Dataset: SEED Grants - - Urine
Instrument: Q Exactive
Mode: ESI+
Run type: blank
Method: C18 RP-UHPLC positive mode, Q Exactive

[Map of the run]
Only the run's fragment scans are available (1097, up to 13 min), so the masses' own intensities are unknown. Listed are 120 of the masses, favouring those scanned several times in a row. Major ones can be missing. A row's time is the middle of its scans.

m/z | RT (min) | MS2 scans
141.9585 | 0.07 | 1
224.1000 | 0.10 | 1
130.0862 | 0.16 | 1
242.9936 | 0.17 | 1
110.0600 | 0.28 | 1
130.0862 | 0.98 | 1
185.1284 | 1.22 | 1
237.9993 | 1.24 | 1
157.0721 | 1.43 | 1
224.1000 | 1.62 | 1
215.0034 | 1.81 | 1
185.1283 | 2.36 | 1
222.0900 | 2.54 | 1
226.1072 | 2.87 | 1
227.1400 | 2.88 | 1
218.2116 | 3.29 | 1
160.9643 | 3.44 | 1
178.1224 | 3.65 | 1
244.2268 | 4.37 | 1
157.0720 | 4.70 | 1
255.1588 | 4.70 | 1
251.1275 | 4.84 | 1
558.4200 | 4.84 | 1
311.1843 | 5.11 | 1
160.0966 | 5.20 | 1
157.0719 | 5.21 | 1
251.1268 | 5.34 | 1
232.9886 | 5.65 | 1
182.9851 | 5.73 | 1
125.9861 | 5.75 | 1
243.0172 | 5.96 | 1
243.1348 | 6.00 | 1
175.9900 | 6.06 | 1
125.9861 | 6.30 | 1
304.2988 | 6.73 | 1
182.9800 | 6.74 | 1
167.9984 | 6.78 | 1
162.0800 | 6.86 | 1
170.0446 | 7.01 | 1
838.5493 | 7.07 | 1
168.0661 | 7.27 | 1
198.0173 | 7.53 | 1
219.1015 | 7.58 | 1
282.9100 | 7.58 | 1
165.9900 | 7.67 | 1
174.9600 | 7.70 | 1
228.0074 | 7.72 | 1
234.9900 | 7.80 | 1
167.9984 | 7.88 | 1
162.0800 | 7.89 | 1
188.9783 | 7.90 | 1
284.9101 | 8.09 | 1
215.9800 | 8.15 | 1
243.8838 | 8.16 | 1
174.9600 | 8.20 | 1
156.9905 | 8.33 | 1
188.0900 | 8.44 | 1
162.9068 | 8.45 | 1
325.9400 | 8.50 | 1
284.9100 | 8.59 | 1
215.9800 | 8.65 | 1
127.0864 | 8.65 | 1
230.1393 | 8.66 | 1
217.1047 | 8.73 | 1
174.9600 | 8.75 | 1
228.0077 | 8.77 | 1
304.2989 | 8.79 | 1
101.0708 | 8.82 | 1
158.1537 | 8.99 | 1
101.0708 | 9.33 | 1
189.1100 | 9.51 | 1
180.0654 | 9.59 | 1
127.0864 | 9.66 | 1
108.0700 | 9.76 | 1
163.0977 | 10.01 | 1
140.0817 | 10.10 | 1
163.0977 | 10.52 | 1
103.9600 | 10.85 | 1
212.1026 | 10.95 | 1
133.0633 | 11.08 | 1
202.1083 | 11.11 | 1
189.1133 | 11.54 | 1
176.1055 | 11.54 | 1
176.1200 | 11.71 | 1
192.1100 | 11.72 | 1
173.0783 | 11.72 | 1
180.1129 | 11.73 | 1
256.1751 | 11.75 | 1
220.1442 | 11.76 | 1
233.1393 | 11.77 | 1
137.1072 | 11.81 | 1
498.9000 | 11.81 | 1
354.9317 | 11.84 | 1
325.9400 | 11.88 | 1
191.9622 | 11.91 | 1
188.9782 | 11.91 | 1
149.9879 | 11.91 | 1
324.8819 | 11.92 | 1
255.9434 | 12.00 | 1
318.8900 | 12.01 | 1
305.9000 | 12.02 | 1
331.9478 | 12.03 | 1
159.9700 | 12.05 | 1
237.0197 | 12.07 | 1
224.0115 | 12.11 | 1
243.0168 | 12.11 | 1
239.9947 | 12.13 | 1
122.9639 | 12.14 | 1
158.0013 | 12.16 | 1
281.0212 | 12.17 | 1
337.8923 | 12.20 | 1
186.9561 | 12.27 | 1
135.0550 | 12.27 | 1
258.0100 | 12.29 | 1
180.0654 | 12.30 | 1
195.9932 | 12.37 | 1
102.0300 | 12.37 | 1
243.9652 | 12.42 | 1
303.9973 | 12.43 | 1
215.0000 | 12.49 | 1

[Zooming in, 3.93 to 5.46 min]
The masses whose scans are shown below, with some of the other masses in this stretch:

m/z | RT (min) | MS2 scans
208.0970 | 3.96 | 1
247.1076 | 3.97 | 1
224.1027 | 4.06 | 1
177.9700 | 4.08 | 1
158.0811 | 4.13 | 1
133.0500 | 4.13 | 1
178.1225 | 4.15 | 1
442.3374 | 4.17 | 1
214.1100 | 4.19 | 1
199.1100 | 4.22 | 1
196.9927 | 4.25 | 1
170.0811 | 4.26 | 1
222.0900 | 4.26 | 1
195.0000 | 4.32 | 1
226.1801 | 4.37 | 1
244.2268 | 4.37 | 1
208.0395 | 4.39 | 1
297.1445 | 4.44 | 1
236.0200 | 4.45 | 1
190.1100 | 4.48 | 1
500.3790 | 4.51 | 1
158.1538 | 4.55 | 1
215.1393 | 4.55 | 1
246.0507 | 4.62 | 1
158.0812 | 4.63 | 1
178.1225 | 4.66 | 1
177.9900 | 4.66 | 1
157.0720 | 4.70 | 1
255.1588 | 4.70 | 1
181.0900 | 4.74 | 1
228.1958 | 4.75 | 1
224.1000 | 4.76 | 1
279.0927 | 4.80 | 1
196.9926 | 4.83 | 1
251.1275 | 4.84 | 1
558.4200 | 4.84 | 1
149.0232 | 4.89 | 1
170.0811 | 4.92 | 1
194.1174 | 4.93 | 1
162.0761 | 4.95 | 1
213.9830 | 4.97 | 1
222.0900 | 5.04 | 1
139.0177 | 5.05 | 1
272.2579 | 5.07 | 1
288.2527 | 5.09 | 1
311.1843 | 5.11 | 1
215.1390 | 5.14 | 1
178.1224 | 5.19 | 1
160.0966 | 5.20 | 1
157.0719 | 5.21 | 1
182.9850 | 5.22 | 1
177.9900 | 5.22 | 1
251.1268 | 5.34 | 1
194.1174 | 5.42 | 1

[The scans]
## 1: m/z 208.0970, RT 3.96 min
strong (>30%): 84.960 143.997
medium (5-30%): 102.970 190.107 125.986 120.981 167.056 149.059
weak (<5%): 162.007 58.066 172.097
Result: Likely calcium adduct ion: CaC5H18N3O3+.

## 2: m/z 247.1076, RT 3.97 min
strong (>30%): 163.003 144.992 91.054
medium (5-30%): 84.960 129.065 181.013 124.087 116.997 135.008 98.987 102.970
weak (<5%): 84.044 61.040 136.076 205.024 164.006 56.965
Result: Composition C13H15N2O3+; not identified further. Much of the strong signal is not assigned to this ion.

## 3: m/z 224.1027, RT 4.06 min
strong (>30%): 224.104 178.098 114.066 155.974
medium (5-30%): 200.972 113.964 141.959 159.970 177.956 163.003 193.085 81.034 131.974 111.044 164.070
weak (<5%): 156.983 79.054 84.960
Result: Tentative composition C10H14N3O3+. The call may need more than this one scan.

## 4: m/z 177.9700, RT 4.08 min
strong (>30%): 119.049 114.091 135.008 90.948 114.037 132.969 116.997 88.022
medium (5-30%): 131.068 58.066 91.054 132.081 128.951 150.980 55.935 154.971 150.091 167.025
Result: Not annotated.

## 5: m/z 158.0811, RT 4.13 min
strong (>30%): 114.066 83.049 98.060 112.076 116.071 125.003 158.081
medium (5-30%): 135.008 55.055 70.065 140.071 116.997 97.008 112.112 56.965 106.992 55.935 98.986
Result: C7H12NO3+; most likely C7H11NO3 as [M+H]+. No structure assigned.

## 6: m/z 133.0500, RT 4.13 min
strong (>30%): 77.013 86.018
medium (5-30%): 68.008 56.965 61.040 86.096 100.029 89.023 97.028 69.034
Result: Low-mass fragments fit 89.023 C3H5O3+, 69.034 C4H5O+.

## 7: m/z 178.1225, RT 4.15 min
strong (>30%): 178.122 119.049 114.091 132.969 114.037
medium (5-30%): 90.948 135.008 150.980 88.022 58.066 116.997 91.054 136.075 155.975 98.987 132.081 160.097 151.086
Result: Tentative composition C11H16NO+.

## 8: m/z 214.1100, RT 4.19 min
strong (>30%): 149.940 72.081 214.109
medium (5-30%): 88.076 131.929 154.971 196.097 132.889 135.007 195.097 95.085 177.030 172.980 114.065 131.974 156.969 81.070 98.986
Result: Low-mass fragments fit 95.085 C7H11+, 81.070 C6H9+, 72.081 C4H10N+.

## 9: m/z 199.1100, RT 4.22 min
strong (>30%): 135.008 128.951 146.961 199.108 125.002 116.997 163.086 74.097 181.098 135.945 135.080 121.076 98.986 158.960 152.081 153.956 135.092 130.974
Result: Tentative composition C12H16NaO+. This ion alone may not settle the call. Much of the strong signal is not assigned to this ion.

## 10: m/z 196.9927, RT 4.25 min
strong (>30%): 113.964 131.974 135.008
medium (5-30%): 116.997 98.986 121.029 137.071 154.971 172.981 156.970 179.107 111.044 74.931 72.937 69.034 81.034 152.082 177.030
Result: Likely iron adduct ion: FeC4H13O3S+. This scan alone may not settle the call.

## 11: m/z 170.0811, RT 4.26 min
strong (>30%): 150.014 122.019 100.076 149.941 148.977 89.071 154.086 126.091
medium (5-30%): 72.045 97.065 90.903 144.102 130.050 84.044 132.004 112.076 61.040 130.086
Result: Composition C8H12NO3+; not identified further. This scan alone may not settle the call. Much of the strong signal is not assigned to this ion.

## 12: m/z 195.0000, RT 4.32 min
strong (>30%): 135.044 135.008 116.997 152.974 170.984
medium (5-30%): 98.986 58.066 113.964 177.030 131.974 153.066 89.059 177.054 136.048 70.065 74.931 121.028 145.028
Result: Likely calcium adduct ion: CaC4H11O4S+.

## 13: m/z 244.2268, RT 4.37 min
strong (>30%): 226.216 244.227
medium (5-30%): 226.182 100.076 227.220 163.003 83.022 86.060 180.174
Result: C14H30NO2+; most likely C14H29NO2 as [M+H]+. No structure assigned.
Peak assignments: 244.227: precursor; 226.216: C14H28NO+ (loss of H2O); 180.174: C12H22N+; 100.076: C5H10NO+; 86.060: C4H8NO+

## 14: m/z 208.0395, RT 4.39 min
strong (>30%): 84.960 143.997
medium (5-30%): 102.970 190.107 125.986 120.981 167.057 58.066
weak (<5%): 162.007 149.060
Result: Likely calcium adduct ion: CaC7H10N3O2+.

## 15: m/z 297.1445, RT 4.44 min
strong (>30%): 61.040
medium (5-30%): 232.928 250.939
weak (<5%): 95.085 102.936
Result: Tentative composition C14H21N2O5+. The call may need more than this one scan.
Peak assignments: 95.085: C7H11+

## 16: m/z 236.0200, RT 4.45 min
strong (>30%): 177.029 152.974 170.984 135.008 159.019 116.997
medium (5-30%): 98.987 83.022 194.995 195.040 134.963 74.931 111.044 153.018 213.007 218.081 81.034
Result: Not annotated.

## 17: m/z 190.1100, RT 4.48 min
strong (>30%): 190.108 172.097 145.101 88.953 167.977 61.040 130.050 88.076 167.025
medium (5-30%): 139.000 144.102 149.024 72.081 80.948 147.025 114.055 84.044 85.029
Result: Low-mass fragments fit 145.101 C11H13+, 72.081 C4H10N+.

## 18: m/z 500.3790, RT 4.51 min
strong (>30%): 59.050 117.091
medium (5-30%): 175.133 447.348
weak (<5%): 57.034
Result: Likely PPG (8), CC(O)COC(C)COC(C)COC(C)COC(C)COC(C)COC(C)COC(C)CO (C24H50O9, [M+NH4]+). Likely class: Organooxygen compounds.
Peak assignments: 175.133: C9H19O3+; 117.091: C6H13O2+; 59.050: C3H7O+; 57.034: C3H5O+
Possible structures for C24H50O9 [M+NH4]+ (probability): PPG (8), CC(O)COC(C)COC(C)COC(C)COC(C)COC(C)COC(C)COC(C)CO: 72%; CC(O)COC(C)COC(C)COC(C)COCC(C)OCC(C)OCC(C)OCC(C)O: 6%; not listed: 22%

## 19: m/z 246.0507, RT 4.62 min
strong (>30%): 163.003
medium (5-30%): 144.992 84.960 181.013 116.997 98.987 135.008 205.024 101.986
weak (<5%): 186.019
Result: Formula candidates: C11H8N3O4+, score 0.16.

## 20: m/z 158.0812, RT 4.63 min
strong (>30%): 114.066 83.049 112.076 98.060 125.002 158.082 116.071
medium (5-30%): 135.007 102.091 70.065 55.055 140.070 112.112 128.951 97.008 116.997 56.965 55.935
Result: C7H12NO3+; most likely C7H11NO3 as [M+H]+. No structure assigned.

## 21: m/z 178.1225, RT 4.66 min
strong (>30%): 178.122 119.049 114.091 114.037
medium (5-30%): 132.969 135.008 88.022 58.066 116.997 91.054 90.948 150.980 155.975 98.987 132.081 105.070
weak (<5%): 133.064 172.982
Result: Tentative composition C11H16NO+.

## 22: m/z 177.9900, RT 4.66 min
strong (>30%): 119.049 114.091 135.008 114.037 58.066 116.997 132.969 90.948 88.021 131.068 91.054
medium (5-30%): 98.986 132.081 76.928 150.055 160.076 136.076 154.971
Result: Losses from the precursor: CH3NO to 132.969.

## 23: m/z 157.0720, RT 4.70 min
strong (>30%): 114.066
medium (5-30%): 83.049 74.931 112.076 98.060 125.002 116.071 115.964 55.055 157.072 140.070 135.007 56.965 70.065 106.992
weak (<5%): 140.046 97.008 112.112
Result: C5H9N4O2+; most likely C5H8N4O2 as [M+H]+. No structure assigned.
Peak assignments: 157.072: precursor; 140.046: C5H6N3O2+ (loss of NH3); 114.066: C4H8N3O+ (loss of HNCO); 70.065: C4H8N+ (loss of CHN3O2)

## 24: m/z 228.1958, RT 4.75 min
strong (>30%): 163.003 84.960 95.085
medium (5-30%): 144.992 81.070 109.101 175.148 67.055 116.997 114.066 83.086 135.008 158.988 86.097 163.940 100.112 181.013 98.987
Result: Composition C13H26NO2+; not identified further.

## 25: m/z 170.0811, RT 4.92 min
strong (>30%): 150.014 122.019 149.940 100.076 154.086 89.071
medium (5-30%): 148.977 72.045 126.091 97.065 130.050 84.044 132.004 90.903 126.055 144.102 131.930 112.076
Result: Composition C8H12NO3+; not identified further. This scan alone may not settle the call. Much of the strong signal is not assigned to this ion.

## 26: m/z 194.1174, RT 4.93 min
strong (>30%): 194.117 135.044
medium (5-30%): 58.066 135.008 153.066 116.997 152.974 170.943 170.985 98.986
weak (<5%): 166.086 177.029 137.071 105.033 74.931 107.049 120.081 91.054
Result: Composition C11H16NO2+; not identified further.
Peak assignments: 194.117: precursor; 166.086: C9H12NO2+ (loss of C2H4); 135.044: C8H7O2+ (loss of C3H9N); 120.081: C8H10N+ (loss of C3H6O2); 107.049: C7H7O+ (loss of C4H9NO); 105.033: C7H5O+ (loss of C4H11NO); 91.054: C7H7+; 58.066: C3H8N+

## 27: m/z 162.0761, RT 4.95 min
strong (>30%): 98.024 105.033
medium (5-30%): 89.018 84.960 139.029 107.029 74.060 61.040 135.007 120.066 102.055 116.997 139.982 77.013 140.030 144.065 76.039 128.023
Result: C6H12NO4+; most likely C6H11NO4 as [M+H]+. No structure assigned.

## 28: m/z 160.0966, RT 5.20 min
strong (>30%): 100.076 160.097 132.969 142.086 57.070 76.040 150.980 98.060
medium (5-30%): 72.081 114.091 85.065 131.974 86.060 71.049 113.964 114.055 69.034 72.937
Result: C7H14NO3+; most likely C7H13NO3 as [M+H]+. No structure assigned.
Peak assignments: 160.097: precursor; 142.086: C7H12NO2+ (loss of H2O); 114.091: C6H12NO+ (loss of CH2O2); 114.055: C5H8NO2+ (loss of C2H6O); 100.076: C5H10NO+ (loss of C2H4O2); 98.060: C5H8NO+ (loss of C2H6O2); 86.060: C4H8NO+ (loss of C3H6O2); 85.065: C5H9O+ (loss of C2H5NO2); 76.040: C2H6NO2+ (loss of C5H8O); 72.081: C4H10N+ (loss of C3H4O3); 71.049: C4H7O+ (loss of C3H7NO2); 69.034: C4H5O+ (loss of C3H9NO2); 57.070: C4H9+
Possible structures for C7H13NO3 [M+H]+ (probability): Gly-C5:0, CCCCC(=O)NCC(=O)O: 8%; Isovalerylglycine, CC(C)CC(=O)NCC(=O)O: 4%; 2-methylbutyrylglycine, CCC(C)C(=O)NCC(=O)O: 3%; not listed: 85%

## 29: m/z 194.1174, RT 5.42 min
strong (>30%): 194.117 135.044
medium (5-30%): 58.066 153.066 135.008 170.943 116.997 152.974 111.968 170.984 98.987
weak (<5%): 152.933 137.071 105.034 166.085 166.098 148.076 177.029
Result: Composition C11H16NO2+; not identified further.
Peak assignments: 194.117: precursor; 166.085: C9H12NO2+ (loss of C2H4); 148.076: C9H10NO+ (loss of C2H6O); 135.044: C8H7O2+ (loss of C3H9N); 105.034: C7H5O+ (loss of C4H11NO); 58.066: C3H8N+

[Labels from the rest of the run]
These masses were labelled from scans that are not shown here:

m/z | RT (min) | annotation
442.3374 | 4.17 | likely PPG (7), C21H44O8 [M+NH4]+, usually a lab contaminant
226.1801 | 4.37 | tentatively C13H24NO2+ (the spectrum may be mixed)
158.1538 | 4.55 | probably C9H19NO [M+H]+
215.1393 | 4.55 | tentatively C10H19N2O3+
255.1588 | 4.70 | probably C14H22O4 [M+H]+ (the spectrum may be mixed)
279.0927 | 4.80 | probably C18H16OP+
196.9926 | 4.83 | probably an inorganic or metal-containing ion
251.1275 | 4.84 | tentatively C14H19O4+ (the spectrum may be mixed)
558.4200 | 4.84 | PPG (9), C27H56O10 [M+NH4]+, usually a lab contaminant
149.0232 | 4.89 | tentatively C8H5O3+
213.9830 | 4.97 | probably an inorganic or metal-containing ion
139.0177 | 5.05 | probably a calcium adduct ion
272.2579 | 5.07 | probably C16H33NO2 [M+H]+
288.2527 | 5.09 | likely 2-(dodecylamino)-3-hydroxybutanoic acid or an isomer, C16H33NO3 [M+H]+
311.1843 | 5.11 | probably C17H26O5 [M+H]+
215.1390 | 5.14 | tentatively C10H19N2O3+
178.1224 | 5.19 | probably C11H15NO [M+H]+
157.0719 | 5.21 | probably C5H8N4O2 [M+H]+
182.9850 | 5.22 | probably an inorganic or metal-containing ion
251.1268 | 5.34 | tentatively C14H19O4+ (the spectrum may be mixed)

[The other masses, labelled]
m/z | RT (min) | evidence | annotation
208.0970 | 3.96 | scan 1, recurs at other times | probably a calcium adduct ion (perhaps background, or a peak's tail)
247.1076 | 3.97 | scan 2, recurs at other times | probably C13H15N2O3+ (the spectrum may be mixed) (perhaps background, or a peak's tail)
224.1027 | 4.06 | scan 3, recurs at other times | tentatively C10H14N3O3+ (perhaps background, or a peak's tail)
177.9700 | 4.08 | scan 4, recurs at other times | not assigned (perhaps background, or a peak's tail)
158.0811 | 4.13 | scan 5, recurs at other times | probably C7H11NO3 [M+H]+ (perhaps background, or a peak's tail)
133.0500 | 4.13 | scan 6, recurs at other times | not assigned (perhaps background, or a peak's tail)
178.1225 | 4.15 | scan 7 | tentatively C11H16NO+
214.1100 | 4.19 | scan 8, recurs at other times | not assigned (perhaps background, or a peak's tail)
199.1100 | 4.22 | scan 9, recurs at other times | tentatively C12H16NaO+ (the spectrum may be mixed) (perhaps background, or a peak's tail)
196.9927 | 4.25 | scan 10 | probably an iron adduct ion
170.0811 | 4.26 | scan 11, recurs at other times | probably C8H12NO3+ (the spectrum may be mixed) (perhaps background, or a peak's tail)
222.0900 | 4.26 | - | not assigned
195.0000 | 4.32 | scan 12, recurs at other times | probably a calcium adduct ion (perhaps background, or a peak's tail)
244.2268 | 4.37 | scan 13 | probably C14H29NO2 [M+H]+
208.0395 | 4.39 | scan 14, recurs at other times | probably a calcium adduct ion (perhaps background, or a peak's tail)
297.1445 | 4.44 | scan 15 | tentatively C14H21N2O5+
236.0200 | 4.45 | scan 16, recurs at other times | not assigned (perhaps background, or a peak's tail)
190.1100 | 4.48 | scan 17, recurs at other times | not assigned (perhaps background, or a peak's tail)
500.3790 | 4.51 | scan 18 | likely PPG (8), C24H50O9 [M+NH4]+, usually a lab contaminant
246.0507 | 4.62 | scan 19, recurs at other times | not assigned (perhaps background, or a peak's tail)
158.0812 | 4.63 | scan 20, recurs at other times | probably C7H11NO3 [M+H]+ (perhaps background, or a peak's tail)
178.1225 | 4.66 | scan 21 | tentatively C11H16NO+
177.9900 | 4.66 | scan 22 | not assigned
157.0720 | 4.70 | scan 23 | probably C5H8N4O2 [M+H]+
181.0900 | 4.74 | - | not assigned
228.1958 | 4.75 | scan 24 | probably C13H26NO2+
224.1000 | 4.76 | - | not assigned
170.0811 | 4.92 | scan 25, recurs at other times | probably C8H12NO3+ (the spectrum may be mixed) (perhaps background, or a peak's tail)
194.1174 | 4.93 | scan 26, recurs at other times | C11H16NO2+ (perhaps background, or a peak's tail)
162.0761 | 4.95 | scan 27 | probably C6H11NO4 [M+H]+
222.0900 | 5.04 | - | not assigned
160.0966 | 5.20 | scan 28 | probably C7H13NO3 [M+H]+
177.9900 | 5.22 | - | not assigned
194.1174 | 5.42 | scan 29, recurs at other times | C11H16NO2+ (perhaps background, or a peak's tail)